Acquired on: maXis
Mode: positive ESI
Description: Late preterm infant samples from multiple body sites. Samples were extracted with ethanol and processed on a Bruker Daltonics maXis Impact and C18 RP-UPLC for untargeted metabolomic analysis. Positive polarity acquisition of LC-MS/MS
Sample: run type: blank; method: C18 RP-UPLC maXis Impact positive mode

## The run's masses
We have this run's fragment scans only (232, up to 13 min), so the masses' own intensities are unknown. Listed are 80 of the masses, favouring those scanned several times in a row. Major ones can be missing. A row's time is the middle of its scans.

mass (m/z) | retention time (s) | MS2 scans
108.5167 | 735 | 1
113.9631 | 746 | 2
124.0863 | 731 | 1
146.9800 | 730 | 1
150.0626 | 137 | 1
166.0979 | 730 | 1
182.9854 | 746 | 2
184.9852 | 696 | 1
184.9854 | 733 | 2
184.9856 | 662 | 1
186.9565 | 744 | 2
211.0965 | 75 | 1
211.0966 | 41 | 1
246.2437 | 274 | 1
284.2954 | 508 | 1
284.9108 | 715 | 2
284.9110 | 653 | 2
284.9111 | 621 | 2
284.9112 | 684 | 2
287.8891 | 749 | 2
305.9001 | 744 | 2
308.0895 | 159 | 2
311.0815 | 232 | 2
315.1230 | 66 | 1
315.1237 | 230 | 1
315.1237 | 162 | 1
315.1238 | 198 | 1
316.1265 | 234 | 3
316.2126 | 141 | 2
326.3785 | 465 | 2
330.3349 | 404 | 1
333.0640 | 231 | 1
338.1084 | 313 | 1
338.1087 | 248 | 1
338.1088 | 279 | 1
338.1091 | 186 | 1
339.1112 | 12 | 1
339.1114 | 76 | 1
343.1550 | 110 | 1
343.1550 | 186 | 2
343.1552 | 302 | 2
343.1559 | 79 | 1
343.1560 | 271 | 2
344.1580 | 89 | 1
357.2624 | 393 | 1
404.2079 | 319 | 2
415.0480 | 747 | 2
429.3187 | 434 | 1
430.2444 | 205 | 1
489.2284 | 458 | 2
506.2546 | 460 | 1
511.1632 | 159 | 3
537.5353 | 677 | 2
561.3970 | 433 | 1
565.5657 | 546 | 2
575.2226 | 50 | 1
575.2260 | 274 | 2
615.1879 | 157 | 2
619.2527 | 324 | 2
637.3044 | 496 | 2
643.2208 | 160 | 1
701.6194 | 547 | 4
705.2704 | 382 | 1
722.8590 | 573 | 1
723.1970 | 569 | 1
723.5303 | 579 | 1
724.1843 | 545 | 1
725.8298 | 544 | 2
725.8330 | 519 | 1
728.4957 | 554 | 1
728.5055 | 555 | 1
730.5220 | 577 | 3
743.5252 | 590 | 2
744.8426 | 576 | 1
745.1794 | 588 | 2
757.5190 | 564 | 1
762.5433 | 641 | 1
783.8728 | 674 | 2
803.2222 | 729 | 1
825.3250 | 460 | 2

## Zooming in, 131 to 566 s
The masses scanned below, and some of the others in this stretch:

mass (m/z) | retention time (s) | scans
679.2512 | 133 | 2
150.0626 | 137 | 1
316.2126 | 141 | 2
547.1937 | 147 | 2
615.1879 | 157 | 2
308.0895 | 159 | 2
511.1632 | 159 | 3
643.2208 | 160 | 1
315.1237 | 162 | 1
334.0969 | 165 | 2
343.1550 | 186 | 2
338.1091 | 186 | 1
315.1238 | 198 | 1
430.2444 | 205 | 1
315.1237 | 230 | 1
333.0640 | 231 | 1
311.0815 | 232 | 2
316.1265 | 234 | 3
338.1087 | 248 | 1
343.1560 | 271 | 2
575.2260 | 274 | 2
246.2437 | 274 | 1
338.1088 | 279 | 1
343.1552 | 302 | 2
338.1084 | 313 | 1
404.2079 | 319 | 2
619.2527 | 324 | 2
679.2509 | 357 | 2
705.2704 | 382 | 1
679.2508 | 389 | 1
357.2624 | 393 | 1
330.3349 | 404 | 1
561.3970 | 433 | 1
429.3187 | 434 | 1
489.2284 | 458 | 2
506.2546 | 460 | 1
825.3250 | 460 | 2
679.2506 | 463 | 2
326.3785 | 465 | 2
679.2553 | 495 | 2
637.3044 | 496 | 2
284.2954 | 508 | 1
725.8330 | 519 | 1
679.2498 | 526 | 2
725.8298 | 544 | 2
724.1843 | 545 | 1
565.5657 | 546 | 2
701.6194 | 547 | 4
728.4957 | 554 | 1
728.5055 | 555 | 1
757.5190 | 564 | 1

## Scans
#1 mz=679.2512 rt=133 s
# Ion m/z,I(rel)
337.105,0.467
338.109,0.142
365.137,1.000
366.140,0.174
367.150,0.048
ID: Formula candidates: C40H39O10+, score 0.13.

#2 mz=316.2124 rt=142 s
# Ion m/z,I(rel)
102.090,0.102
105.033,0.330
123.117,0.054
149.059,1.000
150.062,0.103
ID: Likely formula C16H29NO5 ([M+H]+, ion C16H30NO5+). A better scan would help confirm this.
Structure candidates for C16H29NO5 [M+H]+, most likely first:
- COC(=O)CCC(=O)OCCN1C(C)(C)CC(O)CC1(C)C, p=9%
- CC1(C)CC(OC(=O)CCCC(=O)O)CC(C)(C)N1CCO (in silico), p=3%
- other, p=88%
Peak formulas, by exact mass:
- m/z 102.090 C5H12NO+
- m/z 105.033 C7H5O+
- m/z 123.117 C9H15+ (loss of C7H15NO5)
- m/z 149.059 C9H9O2+

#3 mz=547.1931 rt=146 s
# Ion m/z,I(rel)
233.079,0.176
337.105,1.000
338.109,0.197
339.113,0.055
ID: Formula candidates: C26H31N2O11+, score 0.09.

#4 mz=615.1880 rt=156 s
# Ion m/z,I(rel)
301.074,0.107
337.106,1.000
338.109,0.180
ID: Ion formula probably C26H40NaO11S2+. Another ion of the same compound would help confirm this.

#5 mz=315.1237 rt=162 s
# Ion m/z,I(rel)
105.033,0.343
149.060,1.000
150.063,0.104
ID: [M+H]+ of C18H18O5; best candidate, uncertain: Diethylene glycol dibenzoate, O=C(OCCOCCOC(=O)c1ccccc1)c1ccccc1.
Structure candidates for C18H18O5 [M+H]+, most likely first:
- Diethylene glycol dibenzoate, O=C(OCCOCCOC(=O)c1ccccc1)c1ccccc1, p=56%
- other, p=44%
Peak formulas, by exact mass:
- m/z 105.033 C7H5O+
- m/z 149.060 C9H9O2+ (loss of C9H10O3)

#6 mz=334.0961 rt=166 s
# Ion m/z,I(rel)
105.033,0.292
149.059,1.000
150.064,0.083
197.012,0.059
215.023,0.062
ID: Formula candidates: C15H17N3O4P+, score 0.09.

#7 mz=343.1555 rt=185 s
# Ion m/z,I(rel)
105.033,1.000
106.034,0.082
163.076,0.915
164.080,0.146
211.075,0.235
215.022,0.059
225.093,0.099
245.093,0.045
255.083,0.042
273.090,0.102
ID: [M+H]+ of C20H22O5; best candidate, uncertain: Di(propylene glycol) dibenzoate, CC(COCC(C)OC(=O)c1ccccc1)OC(=O)c1ccccc1. Likely class: Benzene and substituted derivatives.
Structure candidates for C20H22O5 [M+H]+, most likely first:
- Di(propylene glycol) dibenzoate, CC(COCC(C)OC(=O)c1ccccc1)OC(=O)c1ccccc1, p=59%
- 2-(2-benzoyloxypropoxy)propyl benzoate, CC(COC(=O)c1ccccc1)OCC(C)OC(=O)c1ccccc1, p=11%
- 3-(3-benzoyloxypropoxy)propyl benzoate, O=C(OCCCOCCCOC(=O)c1ccccc1)c1ccccc1, p=10%
- 2-(1-benzoyloxypropan-2-yloxy)propyl benzoate, CC(COC(=O)c1ccccc1)OC(C)COC(=O)c1ccccc1, p=9%
- other, p=11%
Peak formulas, by exact mass:
- m/z 105.033 C7H5O+
- m/z 163.076 C10H11O2+ (loss of C10H12O3)
- m/z 211.075 C14H11O2+ (loss of C6H12O3)
- m/z 225.093 C15H13O2+ (loss of C5H10O3)
- m/z 255.083 C19H11O+
- m/z 273.090 C19H13O2+

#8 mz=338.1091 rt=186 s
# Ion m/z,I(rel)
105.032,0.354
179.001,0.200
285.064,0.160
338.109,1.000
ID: Ion formula probably C18H18NaO5+. The selected precursor is its M+1 isotope peak.

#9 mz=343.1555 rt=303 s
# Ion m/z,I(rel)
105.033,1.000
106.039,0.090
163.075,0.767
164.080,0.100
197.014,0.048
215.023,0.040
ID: [M+H]+ of C20H22O5; best candidate, uncertain: Di(propylene glycol) dibenzoate, CC(COCC(C)OC(=O)c1ccccc1)OC(=O)c1ccccc1.
Structure candidates for C20H22O5 [M+H]+, most likely first:
- Di(propylene glycol) dibenzoate, CC(COCC(C)OC(=O)c1ccccc1)OC(=O)c1ccccc1, p=60%
- 2-(2-benzoyloxypropoxy)propyl benzoate, CC(COC(=O)c1ccccc1)OCC(C)OC(=O)c1ccccc1, p=11%
- 3-(3-benzoyloxypropoxy)propyl benzoate, O=C(OCCCOCCCOC(=O)c1ccccc1)c1ccccc1, p=10%
- 2-(1-benzoyloxypropan-2-yloxy)propyl benzoate, CC(COC(=O)c1ccccc1)OC(C)COC(=O)c1ccccc1, p=9%
- other, p=10%
Peak formulas, by exact mass:
- m/z 105.033 C7H5O+
- m/z 163.075 C10H11O2+ (loss of C10H12O3)

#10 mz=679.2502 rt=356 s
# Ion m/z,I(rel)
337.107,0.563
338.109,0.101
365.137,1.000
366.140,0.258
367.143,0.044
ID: Formula candidates: C29H43O18+, score 0.10.

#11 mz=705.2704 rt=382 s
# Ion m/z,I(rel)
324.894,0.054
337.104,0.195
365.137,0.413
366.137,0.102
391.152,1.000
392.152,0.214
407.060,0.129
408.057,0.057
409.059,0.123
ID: Formula candidates: C35H45O15+, score 0.11.

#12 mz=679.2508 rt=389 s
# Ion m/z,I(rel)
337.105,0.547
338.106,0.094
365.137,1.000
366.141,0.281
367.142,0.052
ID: Likely formula C19H20O5 ([2M+Na]+, ion C38H40NaO10+). Another ion of the same compound would help confirm this.

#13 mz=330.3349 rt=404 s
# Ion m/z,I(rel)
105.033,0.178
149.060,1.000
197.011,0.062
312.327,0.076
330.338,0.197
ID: Ion formula C20H44NO2+; adduct and structure open.

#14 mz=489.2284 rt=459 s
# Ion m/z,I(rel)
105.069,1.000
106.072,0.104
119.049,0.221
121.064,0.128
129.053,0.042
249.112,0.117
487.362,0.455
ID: Ion formula probably C30H33O6+. Another ion of the same compound would help confirm this.
Peak formulas, by exact mass:
- m/z 105.069 C8H9+
- m/z 119.049 C8H7O+
- m/z 121.064 C8H9O+
- m/z 129.053 C6H9O3+
- m/z 249.112 C14H17O4+

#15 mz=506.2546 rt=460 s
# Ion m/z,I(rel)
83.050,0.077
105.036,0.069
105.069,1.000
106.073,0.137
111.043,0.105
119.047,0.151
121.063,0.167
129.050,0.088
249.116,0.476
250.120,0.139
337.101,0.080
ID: Ion formula probably C30H36NO6+.
Peak formulas, by exact mass:
- m/z 83.050 C5H7O+
- m/z 105.069 C8H9+
- m/z 111.043 C6H7O2+

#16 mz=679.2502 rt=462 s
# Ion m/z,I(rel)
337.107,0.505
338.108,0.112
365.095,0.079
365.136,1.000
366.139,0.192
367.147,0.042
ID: Formula candidates: C29H43O18+, score 0.09.

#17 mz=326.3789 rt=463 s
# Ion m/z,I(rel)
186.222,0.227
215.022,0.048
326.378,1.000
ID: Likely Didecyl-dimethylammonium, CCCCCCCCCC[N+](C)(C)CCCCCCCCCC or a close isomer (C22H48N, [M]+). Likely class: Organonitrogen compounds. A better scan would help confirm this.
Structure candidates for C22H48N [M]+, most likely first:
- Didecyl-dimethylammonium, CCCCCCCCCC[N+](C)(C)CCCCCCCCCC, p=43%
- other, p=57%
Peak formulas, by exact mass:
- m/z 186.222 C12H28N+ (loss of C10H20)
- m/z 326.378 precursor

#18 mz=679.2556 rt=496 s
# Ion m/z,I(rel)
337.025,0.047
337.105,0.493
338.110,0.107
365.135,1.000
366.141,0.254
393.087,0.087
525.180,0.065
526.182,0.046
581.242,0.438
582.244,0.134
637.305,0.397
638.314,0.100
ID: Formula candidates: C33H43O15+, score 0.12.

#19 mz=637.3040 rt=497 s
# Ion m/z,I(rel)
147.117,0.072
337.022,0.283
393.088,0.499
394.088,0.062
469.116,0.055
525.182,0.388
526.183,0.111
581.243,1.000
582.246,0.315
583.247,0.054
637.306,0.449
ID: Ion formula probably C33H51O8P2+.
Peak formulas, by exact mass:
- m/z 147.117 C11H15+
- m/z 393.088 C15H23O8P2+
- m/z 469.116 C21H27O8P2+ (loss of C12H24)
- m/z 525.182 C25H35O8P2+ (loss of C8H16)
- m/z 581.243 C29H43O8P2+ (loss of C4H8)
- m/z 637.306 precursor

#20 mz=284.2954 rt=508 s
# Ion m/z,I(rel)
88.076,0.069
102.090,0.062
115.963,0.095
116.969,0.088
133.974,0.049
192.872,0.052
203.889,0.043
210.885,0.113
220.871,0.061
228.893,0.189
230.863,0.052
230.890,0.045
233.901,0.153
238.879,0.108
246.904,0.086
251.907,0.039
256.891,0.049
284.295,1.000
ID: Likely inorganic or metal-containing ion.

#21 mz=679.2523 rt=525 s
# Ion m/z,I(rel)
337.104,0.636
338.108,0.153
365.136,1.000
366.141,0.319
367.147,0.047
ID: Formula candidates: C40H39O10+, score 0.16.

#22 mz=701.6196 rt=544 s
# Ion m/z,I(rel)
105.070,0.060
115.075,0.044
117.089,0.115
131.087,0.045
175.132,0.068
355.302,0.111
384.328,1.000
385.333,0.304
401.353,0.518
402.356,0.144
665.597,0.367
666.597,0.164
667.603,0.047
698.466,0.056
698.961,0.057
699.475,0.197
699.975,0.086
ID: Ion formula probably C44H81N2O4+. Likely class: Fatty Acyls.
Structure candidates for C44H80N2O4 [M+H]+, most likely first:
- CCCCCCC(O)CCCCCCCCCCC(=O)NCc1cccc(CNC(=O)CCCCCCCCCCC(O)CCCCCC)c1, p=28%
- CCCCCCC(O)CCCCCCCCCCC(=O)NCc1ccc(CNC(=O)CCCCCCCCCCC(O)CCCCCC)cc1, p=17%
- CCCCCCCC(O)CCCCCCCCCC(=O)NCc1cccc(CNC(=O)CCCCCCCCCC(O)CCCCCCC)c1, p=3%
- other, p=52%
Peak formulas, by exact mass:
- m/z 105.070 C8H9+
- m/z 115.075 C6H11O2+
- m/z 117.089 C6H13O2+
- m/z 131.087 C10H11+
- m/z 175.132 C9H19O3+
- m/z 355.302 C25H39O+
- m/z 384.328 C26H42NO+
- m/z 401.353 C26H45N2O+
- m/z 665.597 C44H77N2O2+ (loss of 2 H2O)

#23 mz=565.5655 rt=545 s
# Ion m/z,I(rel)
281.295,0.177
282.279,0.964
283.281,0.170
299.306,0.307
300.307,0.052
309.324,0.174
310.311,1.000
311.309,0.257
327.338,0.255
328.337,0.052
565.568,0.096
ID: Likely N-[2-(hexadecanoylamino)ethyl]octadecanamide, CCCCCCCCCCCCCCCCCC(=O)NCCNC(=O)CCCCCCCCCCCCCCC or a close isomer (C36H72N2O2, [M+H]+). Likely class: Fatty Acyls.
Peak formulas, by exact mass:
- m/z 281.295 C18H37N2+
- m/z 282.279 C18H36NO+
- m/z 299.306 C18H39N2O+
- m/z 309.324 C20H41N2+
- m/z 310.311 C20H40NO+
- m/z 311.309 C19H39N2O+
- m/z 327.338 C20H43N2O+
- m/z 565.568 precursor

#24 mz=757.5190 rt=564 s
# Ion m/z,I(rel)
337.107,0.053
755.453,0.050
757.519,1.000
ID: Ion formula probably C43H75NaO7P+. Another ion of the same compound would help confirm this.

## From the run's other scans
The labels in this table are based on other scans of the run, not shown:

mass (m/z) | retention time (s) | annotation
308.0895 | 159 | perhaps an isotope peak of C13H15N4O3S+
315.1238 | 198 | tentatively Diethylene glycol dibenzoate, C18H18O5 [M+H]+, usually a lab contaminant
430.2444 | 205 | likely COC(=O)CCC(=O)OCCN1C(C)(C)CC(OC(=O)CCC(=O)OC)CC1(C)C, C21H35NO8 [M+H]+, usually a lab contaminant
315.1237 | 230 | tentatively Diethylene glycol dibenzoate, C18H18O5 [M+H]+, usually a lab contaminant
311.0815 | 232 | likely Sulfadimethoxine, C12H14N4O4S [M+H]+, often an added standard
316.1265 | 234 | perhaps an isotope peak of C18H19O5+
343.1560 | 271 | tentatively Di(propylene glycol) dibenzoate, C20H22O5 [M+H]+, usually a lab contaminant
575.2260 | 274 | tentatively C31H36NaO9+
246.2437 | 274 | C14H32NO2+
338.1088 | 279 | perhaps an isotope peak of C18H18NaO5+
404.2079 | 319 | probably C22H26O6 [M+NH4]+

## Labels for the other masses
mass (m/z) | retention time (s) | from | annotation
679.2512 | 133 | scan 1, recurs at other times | no label (perhaps background, or a peak's tail)
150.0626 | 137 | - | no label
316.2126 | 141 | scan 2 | probably C16H29NO5 [M+H]+
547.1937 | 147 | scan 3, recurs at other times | no label (perhaps background, or a peak's tail)
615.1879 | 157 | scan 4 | tentatively C26H40NaO11S2+
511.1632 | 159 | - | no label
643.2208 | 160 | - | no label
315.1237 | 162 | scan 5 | tentatively Diethylene glycol dibenzoate, C18H18O5 [M+H]+, usually a lab contaminant
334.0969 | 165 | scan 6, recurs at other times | no label (perhaps background, or a peak's tail)
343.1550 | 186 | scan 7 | tentatively Di(propylene glycol) dibenzoate, C20H22O5 [M+H]+, usually a lab contaminant
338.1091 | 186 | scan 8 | perhaps an isotope peak of C18H18NaO5+
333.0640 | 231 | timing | probably [M+Na]+ of the molecule that gives 311.0815 (likely Sulfadimethoxine), often an added standard
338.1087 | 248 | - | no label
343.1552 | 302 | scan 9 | tentatively Di(propylene glycol) dibenzoate, C20H22O5 [M+H]+, usually a lab contaminant
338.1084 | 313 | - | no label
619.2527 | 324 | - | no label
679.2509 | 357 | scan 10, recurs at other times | no label (perhaps background, or a peak's tail)
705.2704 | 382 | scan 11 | no label
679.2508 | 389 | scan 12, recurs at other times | probably C19H20O5 [2M+Na]+ (perhaps background, or a peak's tail)
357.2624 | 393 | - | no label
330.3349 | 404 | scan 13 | probably C20H44NO2+
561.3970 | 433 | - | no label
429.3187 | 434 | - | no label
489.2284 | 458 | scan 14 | tentatively C30H33O6+
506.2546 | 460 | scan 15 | tentatively C30H36NO6+
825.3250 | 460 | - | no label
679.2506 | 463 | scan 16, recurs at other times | no label (perhaps background, or a peak's tail)
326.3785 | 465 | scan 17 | likely Didecyl-dimethylammonium or an isomer, C22H48N [M]+, usually a lab contaminant
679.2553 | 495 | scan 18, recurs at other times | no label (perhaps background, or a peak's tail)
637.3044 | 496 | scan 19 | tentatively C33H51O8P2+
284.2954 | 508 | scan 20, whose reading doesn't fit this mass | no label
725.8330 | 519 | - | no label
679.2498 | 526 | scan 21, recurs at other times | no label (perhaps background, or a peak's tail)
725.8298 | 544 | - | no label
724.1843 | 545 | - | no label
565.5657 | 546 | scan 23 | likely N-[2-(hexadecanoylamino)ethyl]octadecanamide or an isomer, C36H72N2O2 [M+H]+, usually a lab contaminant
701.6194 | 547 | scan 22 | tentatively C44H81N2O4+
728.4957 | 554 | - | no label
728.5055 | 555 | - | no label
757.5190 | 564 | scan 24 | tentatively C43H75NaO7P+

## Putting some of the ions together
- At 232 s, 2 masses probably come from one molecule, likely Sulfadimethoxine (C12H14N4O4S), often an added standard: 311.0815 [M+H]+ and 333.0640 [M+Na]+.